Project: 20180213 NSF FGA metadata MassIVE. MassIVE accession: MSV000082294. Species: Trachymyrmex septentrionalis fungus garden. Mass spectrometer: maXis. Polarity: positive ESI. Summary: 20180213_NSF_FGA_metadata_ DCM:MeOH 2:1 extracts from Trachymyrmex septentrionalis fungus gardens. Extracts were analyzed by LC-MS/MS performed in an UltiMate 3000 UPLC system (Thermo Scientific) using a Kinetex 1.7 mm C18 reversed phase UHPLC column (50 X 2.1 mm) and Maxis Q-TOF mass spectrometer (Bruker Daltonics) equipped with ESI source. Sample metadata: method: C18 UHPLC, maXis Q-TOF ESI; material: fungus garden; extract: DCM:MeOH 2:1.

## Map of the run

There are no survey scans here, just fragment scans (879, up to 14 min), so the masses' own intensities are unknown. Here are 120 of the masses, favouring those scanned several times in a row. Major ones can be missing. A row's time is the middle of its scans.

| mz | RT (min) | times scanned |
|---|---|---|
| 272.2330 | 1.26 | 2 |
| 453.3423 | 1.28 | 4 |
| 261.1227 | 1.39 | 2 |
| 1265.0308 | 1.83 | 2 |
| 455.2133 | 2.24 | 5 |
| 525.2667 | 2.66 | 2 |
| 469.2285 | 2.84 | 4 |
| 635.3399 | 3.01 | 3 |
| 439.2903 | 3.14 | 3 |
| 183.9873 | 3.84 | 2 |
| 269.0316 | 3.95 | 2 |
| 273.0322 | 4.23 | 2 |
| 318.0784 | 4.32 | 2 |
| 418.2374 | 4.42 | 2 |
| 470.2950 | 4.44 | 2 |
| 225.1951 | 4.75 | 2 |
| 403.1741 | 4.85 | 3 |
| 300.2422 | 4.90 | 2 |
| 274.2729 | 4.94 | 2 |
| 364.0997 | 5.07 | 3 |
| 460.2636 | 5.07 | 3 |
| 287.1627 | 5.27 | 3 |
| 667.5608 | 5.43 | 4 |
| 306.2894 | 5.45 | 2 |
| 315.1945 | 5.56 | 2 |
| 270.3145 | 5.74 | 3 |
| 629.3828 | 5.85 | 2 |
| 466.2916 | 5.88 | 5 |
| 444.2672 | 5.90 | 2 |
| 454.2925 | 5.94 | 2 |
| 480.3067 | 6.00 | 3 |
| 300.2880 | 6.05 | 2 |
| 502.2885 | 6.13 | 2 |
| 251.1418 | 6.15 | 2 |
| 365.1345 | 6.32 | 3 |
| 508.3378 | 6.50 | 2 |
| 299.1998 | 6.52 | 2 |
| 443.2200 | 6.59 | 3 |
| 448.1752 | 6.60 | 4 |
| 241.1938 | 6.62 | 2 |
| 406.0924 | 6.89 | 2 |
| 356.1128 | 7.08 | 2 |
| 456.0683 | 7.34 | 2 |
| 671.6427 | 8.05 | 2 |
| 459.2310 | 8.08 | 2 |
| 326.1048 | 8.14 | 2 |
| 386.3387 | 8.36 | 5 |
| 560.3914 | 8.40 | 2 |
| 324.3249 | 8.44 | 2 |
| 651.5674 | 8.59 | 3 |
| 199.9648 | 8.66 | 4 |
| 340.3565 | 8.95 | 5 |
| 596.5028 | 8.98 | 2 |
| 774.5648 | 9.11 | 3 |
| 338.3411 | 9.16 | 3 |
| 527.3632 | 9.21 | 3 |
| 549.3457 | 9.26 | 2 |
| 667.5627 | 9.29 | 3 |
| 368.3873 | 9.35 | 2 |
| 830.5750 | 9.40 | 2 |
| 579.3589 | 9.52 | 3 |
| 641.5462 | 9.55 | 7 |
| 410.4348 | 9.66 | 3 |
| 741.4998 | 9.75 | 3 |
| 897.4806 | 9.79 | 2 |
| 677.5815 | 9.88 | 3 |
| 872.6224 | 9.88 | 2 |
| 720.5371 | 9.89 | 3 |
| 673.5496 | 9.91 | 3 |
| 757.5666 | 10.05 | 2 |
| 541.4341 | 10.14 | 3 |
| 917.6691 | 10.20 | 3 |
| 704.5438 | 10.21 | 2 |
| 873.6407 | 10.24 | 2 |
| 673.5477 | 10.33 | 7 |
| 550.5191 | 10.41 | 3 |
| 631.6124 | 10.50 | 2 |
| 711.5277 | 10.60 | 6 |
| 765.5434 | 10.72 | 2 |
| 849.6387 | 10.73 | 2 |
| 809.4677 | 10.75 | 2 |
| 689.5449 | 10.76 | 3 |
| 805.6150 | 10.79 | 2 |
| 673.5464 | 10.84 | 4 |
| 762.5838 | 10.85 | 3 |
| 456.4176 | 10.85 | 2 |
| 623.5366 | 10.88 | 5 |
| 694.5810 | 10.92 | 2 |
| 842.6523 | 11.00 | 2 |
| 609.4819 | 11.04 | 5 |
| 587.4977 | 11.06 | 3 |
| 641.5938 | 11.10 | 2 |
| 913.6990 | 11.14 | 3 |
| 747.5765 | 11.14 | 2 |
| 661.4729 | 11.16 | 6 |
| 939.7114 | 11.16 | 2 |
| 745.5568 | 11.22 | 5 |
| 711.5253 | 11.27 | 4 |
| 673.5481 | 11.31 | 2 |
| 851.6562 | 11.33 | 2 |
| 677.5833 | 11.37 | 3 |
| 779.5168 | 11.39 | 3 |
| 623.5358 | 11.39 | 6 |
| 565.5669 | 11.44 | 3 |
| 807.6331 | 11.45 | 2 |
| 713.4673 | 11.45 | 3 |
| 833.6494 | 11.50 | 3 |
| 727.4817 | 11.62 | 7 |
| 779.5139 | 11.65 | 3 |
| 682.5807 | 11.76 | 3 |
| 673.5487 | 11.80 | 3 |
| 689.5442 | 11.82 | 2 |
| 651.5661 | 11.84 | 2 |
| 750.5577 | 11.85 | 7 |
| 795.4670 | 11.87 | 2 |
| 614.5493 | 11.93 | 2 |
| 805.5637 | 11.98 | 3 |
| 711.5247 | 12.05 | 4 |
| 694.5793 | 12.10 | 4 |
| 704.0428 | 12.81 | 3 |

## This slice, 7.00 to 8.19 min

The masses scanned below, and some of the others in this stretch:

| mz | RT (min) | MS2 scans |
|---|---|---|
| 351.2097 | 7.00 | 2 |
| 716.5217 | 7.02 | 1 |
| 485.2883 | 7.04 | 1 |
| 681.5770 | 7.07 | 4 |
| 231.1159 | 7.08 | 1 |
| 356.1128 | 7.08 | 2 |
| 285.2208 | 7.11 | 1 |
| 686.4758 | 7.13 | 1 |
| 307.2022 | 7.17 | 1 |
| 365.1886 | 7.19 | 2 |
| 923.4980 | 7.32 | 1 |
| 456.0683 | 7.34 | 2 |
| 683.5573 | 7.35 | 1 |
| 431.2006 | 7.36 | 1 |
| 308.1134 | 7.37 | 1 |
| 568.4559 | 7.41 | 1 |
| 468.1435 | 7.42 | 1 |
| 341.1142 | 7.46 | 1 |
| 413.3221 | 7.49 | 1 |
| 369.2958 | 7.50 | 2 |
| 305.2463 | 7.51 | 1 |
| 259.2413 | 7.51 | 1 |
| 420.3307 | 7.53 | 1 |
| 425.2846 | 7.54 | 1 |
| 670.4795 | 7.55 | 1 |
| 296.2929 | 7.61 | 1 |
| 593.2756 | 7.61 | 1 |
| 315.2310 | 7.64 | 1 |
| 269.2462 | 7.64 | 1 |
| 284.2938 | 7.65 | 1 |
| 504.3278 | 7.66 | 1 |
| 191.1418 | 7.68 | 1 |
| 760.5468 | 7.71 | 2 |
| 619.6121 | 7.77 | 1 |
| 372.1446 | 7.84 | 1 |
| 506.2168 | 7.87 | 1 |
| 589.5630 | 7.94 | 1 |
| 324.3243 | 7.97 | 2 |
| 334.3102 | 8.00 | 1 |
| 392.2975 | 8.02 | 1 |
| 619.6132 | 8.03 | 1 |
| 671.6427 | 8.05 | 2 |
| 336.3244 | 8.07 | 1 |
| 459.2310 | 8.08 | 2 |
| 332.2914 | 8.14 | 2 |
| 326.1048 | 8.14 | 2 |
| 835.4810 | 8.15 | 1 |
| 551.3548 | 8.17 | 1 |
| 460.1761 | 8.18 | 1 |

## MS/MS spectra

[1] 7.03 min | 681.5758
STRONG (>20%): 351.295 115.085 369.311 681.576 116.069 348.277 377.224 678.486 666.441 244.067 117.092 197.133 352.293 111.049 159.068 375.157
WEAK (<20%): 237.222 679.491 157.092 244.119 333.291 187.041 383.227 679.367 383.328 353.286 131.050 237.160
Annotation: Best ion formula, uncertain: C40H77N2O6+.

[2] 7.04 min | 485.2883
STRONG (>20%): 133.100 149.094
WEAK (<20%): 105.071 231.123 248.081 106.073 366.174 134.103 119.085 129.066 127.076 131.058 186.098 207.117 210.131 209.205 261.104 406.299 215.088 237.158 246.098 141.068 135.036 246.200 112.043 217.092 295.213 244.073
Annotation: [M+H]+ of C29H40O6, probably CCCc1ccc(C2OC(C(O)CO)C3OC(c4ccc(CCC)cc4)OC(CCC)C3O2)cc1. A better scan would help confirm this. Estimated probability 0.79.
Peak assignments:
- 105.071 C8H9+
- 119.085 C9H11+ from *c1ccc(CCC)cc1
- 127.076 C7H11O2+
- 133.100 C10H13+
- 207.117 C16H15+
- 231.123 C11H19O5+
Possible structures for C29H40O6 [M+H]+ (probability):
- 0.79 CCCc1ccc(C2OC(C(O)CO)C3OC(c4ccc(CCC)cc4)OC(CCC)C3O2)cc1
- 0.21 none of these

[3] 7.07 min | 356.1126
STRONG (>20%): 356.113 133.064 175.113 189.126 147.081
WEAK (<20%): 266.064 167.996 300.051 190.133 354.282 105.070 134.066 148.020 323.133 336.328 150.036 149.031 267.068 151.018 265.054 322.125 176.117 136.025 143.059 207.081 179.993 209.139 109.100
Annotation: Best ion formula, uncertain: C20H22NOS2+. Estimated probability 0.53.
Peak assignments:
- 105.070 C8H9+
- 109.100 C8H13+
- 133.064 C9H9O+
- 136.025 C4H10NS2+
- 147.081 C10H11O+
- 150.036 C8H8NS+
- 175.113 C12H15O+ loss of C8H7NS2
- 179.993 C8H6NS2+ loss of C12H16O
- 189.126 C13H17O+ loss of C7H5NS2
- 207.081 C15H11O+ loss of C5H11NS2
- 266.064 C16H12NOS+ loss of C4H10S
- 300.051 C16H14NOS2+ loss of C4H8
- 322.125 C20H20NOS+ loss of H2S
- 356.113 C20H22NOS2+ (precursor)

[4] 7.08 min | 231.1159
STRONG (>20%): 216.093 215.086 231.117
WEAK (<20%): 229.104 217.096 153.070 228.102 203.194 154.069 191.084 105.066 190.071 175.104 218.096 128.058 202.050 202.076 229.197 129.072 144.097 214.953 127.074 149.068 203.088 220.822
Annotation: Losses from the precursor: C6H6 to 153.070. Formula candidates: C18H15+ 0.81; C10H19N2O2S+ 0.18. Under C18H15+: assigned ions: 215.086 C17H11+, 191.084 C15H11+, 153.070 C12H9+.

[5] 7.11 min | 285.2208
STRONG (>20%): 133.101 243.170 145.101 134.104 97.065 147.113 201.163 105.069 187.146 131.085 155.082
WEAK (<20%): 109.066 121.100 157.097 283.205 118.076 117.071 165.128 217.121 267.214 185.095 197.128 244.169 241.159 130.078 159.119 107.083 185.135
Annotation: The ion is C20H29O+.

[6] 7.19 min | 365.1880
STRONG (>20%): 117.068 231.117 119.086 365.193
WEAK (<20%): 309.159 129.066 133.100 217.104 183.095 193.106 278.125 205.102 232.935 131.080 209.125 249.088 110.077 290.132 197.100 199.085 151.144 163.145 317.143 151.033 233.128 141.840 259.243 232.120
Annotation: By mass alone: 131.080 C5H11N2O2+, 119.086 C9H11+.

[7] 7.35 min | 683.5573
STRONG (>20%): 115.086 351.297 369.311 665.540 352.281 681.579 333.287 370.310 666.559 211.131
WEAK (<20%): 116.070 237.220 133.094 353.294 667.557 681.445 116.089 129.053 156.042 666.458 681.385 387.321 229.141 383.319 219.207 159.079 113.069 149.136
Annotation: By mass alone: 116.070 C5H10NO2+, 115.086 C5H11N2O+. Formula candidates: C39H75N2O7+ 0.15.

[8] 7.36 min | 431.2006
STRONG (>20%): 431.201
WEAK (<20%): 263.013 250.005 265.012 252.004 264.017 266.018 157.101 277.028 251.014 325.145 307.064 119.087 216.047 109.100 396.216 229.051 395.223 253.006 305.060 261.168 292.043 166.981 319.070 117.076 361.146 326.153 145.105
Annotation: Best ion formula, uncertain: C25H33Cl2N2+. Estimated probability 0.60.
Peak assignments:
- 109.100 C8H13+
- 119.087 C9H11+
- 157.101 C12H13+
- 229.051 C13H10ClN2+
- 251.014 C12H9Cl2N2+ loss of C13H24
- 263.013 C13H9Cl2N2+ loss of C12H24
- 277.028 C14H11Cl2N2+ loss of C11H22
- 395.223 C25H32ClN2+ loss of HCl
- 431.201 C25H33Cl2N2+ (precursor)

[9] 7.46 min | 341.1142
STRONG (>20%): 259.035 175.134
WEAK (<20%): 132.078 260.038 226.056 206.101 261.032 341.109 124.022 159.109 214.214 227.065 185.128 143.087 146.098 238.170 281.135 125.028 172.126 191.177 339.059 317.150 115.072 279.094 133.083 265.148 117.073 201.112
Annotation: Likely formula C19H20N2S2 ([M+H]+, ion C19H21N2S2+). Estimated probability 0.91. Class: Benzothiazoles.
Peak assignments:
- 124.022 C6H6NS+
- 206.101 C12H16NS+ loss of C7H5NS
- 259.035 C13H11N2S2+ loss of C6H10
- 341.109 C19H21N2S2+ (precursor)

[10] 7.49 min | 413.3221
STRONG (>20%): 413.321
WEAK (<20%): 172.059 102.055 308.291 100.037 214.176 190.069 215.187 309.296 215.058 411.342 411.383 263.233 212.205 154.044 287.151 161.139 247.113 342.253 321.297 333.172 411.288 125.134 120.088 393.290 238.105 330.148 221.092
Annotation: By mass alone: 161.139 C6H17N4O+, 102.055 C4H8NO2+.

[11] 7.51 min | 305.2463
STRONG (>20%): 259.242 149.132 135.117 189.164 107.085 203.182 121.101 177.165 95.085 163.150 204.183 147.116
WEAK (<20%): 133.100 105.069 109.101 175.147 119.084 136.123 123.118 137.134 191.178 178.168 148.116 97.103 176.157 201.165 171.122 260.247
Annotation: The ion is C20H33O2+. Estimated probability 1.00.
Peak assignments:
- 95.085 C7H11+
- 105.069 C8H9+
- 107.085 C8H11+ loss of C12H22O2
- 109.101 C8H13+ loss of C12H20O2
- 119.084 C9H11+ loss of C11H22O2
- 121.101 C9H13+ loss of C11H20O2
- 133.100 C10H13+ loss of C10H20O2
- 135.117 C10H15+ loss of C10H18O2
- 137.134 C10H17+ loss of C10H16O2
- 147.116 C11H15+ loss of C9H18O2
- 149.132 C11H17+ loss of C9H16O2
- 175.147 C13H19+ loss of C7H14O2
- 189.164 C14H21+ loss of C6H12O2
- 191.178 C14H23+ loss of C6H10O2
- 201.165 C15H21+ loss of C5H12O2
- 259.242 C19H31+ loss of CH2O2

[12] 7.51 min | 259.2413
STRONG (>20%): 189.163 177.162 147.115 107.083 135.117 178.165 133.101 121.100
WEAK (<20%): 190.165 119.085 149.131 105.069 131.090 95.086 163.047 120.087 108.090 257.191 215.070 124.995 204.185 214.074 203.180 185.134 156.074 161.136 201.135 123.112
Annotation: The ion is C19H31+. Estimated probability 1.00.
Peak assignments:
- 95.086 C7H11+ loss of C12H20
- 105.069 C8H9+ loss of C11H22
- 119.085 C9H11+ loss of C10H20
- 121.100 C9H13+ loss of C10H18
- 133.101 C10H13+ loss of C9H18
- 135.117 C10H15+ loss of C9H16
- 149.131 C11H17+ loss of C8H14
- 177.162 C13H21+ loss of C6H10
- 189.163 C14H21+ loss of C5H10
- 203.180 C15H23+ loss of C4H8
Possible structures (probability):
- 0.08 5alpha-Androstan-3beta-ol, CC12CCCC1C1CCC3CC(O)CCC3(C)C1CC2 as [M+H-H2O]+
- 0.05 CCCC=CC=C(C)C=CC1=C(C)CCCC1(C)C as [M+H]+
- 0.87 none of these

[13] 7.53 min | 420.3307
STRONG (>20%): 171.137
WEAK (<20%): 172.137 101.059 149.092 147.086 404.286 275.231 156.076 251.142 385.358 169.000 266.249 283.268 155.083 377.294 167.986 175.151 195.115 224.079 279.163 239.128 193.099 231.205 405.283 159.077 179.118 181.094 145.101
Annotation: Best ion formula, uncertain: C22H46NO6+. Estimated probability 0.60.
Peak assignments:
- 171.137 C10H19O2+

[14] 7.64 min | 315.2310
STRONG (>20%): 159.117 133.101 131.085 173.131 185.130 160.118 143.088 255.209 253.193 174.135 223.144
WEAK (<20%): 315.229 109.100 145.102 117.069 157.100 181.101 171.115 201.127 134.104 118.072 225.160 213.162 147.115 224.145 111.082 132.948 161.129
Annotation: Likely formula C21H30O2 ([M+H]+, ion C21H31O2+). Estimated probability 0.92. Class: Prenol lipids.
Peak assignments:
- 109.100 C8H13+
- 117.069 C9H9+ loss of C12H22O2
- 131.085 C10H11+ loss of C11H20O2
- 133.101 C10H13+ loss of C11H18O2
- 145.102 C11H13+ loss of C10H18O2
- 157.100 C12H13+ loss of C9H18O2
- 159.117 C12H15+ loss of C9H16O2
- 171.115 C13H15+ loss of C8H16O2
- 173.131 C13H17+ loss of C8H14O2
- 201.127 C14H17O+ loss of C7H14O
- 213.162 C16H21+ loss of C5H10O2
- 253.193 C19H25+ loss of C2H6O2
- 255.209 C19H27+ loss of C2H4O2
- 315.229 C21H31O2+ (precursor)
Possible structures for C21H30O2 [M+H]+ (probability):
- 0.45 Methyl dehydroabietate, COC(=O)C1(C)CCCC2(C)c3ccc(C(C)C)cc3CCC12
- 0.55 none of these

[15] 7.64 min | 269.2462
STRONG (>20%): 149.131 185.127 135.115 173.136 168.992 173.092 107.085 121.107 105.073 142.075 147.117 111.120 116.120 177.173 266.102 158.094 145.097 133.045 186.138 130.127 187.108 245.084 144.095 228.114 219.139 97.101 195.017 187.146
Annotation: Best ion formula, uncertain: C17H33O2+. Much of the strong signal is not assigned to this ion.

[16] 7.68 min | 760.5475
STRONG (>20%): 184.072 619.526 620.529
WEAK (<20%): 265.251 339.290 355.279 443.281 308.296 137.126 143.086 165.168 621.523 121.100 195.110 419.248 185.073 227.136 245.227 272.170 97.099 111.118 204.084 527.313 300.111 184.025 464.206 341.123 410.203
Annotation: The ion is C41H79NO9P+. Estimated probability 0.97.
Peak assignments:
- 121.100 C9H13+
- 143.086 C11H11+
- 184.072 C5H15NO4P+
- 245.227 C18H29+
- 265.251 C18H33O+
- 308.296 C20H38NO+
- 339.290 C21H39O3+
- 619.526 C39H71O5+ loss of C2H8NO4P
- 621.523 C35H74O6P+ loss of C6H5NO3

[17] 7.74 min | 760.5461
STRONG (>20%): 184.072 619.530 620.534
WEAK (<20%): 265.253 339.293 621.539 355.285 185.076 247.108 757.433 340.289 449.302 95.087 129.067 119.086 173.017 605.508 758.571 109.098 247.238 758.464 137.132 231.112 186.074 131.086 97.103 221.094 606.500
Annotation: The ion is C41H79NO9P+. Estimated probability 0.96. Class: Glycerophospholipids.
Peak assignments:
- 119.086 C9H11+
- 131.086 C10H11+
- 137.132 C10H17+
- 184.072 C5H15NO4P+
- 247.108 C11H20O4P+
- 265.253 C18H33O+
- 355.285 C21H39O4+
- 449.302 C23H46O6P+
- 619.530 C39H71O5+ loss of C2H8NO4P

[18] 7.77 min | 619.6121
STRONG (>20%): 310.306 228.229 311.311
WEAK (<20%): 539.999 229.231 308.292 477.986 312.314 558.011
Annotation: Best ion formula, uncertain: C40H79N2O2+. This ion alone may not settle the call. Much of the strong signal is not assigned to this ion.

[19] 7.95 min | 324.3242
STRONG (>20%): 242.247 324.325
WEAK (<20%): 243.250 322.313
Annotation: Likely formula C21H41NO ([M+H]+, ion C21H42NO+). Estimated probability 0.95.
Peak assignments:
- 242.247 C15H32NO+ loss of C6H10
- 324.325 C21H42NO+ (precursor)
Possible structures for C21H41NO [M+H]+ (probability):
- 0.10 CCCCCCCCCCCCCCC(=O)NC1CCCCC1 (in silico)
- 0.90 none of these

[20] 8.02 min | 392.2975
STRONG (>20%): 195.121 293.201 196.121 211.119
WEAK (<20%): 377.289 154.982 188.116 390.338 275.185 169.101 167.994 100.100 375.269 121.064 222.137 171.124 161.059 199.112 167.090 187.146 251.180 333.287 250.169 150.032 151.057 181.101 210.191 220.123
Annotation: Losses from the precursor: NH3 to 375.269. By mass alone: 169.101 C13H13+.

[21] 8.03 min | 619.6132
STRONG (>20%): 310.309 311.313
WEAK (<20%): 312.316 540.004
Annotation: The ion is C40H79N2O2+. Estimated probability 0.95.
Peak assignments:
- 310.309 C20H40NO+

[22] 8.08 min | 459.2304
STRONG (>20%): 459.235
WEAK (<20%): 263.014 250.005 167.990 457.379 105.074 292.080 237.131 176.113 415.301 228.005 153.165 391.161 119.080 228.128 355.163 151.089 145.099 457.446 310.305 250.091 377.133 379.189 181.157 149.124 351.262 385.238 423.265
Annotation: By mass alone: 153.165 C11H21+, 119.080 C4H11N2O2+.

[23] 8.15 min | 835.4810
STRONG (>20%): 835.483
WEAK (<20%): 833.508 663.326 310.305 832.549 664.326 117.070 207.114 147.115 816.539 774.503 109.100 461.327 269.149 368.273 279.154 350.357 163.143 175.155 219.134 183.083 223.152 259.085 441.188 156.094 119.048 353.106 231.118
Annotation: By mass alone: 163.143 C7H19N2O2+, 117.070 C9H9+.

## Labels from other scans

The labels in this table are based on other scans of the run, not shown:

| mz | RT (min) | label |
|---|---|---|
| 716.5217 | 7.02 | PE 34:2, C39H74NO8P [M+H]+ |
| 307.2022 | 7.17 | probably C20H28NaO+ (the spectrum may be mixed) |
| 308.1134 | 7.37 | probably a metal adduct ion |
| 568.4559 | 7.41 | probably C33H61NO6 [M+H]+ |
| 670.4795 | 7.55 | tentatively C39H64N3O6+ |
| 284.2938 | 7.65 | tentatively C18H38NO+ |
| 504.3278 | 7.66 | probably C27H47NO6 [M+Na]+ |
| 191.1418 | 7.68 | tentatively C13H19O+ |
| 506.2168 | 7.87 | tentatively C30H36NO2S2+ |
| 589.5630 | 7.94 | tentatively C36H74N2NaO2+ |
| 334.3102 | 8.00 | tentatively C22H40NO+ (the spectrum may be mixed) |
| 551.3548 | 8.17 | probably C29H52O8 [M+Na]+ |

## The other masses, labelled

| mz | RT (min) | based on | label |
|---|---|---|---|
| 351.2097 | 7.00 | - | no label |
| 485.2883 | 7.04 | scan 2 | likely CCCc1ccc(C2OC(C(O)CO)C3OC(c4ccc(CCC)cc4)OC(CCC)C3O2)cc1, C29H40O6 [M+H]+ |
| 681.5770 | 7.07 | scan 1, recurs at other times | tentatively C40H77N2O6+ (perhaps background, or a peak's tail) |
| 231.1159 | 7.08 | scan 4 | no label |
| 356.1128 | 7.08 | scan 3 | tentatively C20H22NOS2+ |
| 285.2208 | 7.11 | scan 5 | probably C20H29O+ |
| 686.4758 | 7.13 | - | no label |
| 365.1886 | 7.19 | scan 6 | no label |
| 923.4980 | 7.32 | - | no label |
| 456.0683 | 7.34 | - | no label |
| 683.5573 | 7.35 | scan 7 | no label |
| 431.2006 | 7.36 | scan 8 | tentatively C25H33Cl2N2+ |
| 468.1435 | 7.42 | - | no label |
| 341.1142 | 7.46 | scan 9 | probably C19H20N2S2 [M+H]+ |
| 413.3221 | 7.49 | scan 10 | no label |
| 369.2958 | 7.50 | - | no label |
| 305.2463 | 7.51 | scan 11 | C20H33O2+ |
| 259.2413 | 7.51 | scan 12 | C19H31+ |
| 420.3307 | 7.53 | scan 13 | tentatively C22H46NO6+ |
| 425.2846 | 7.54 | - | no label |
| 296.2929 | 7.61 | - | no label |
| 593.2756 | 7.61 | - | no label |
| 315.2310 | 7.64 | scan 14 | probably C21H30O2 [M+H]+ |
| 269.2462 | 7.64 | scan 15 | tentatively C17H33O2+ (the spectrum may be mixed) |
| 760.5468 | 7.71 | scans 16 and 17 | C41H79NO9P+ |
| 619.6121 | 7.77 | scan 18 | tentatively C40H79N2O2+ (the spectrum may be mixed) |
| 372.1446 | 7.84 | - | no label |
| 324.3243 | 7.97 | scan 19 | probably C21H41NO [M+H]+ |
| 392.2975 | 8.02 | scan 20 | no label |
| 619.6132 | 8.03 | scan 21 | C40H79N2O2+ |
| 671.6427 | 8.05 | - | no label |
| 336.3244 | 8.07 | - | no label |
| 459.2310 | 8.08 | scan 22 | no label |
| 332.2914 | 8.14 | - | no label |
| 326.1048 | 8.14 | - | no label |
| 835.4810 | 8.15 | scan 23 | no label |
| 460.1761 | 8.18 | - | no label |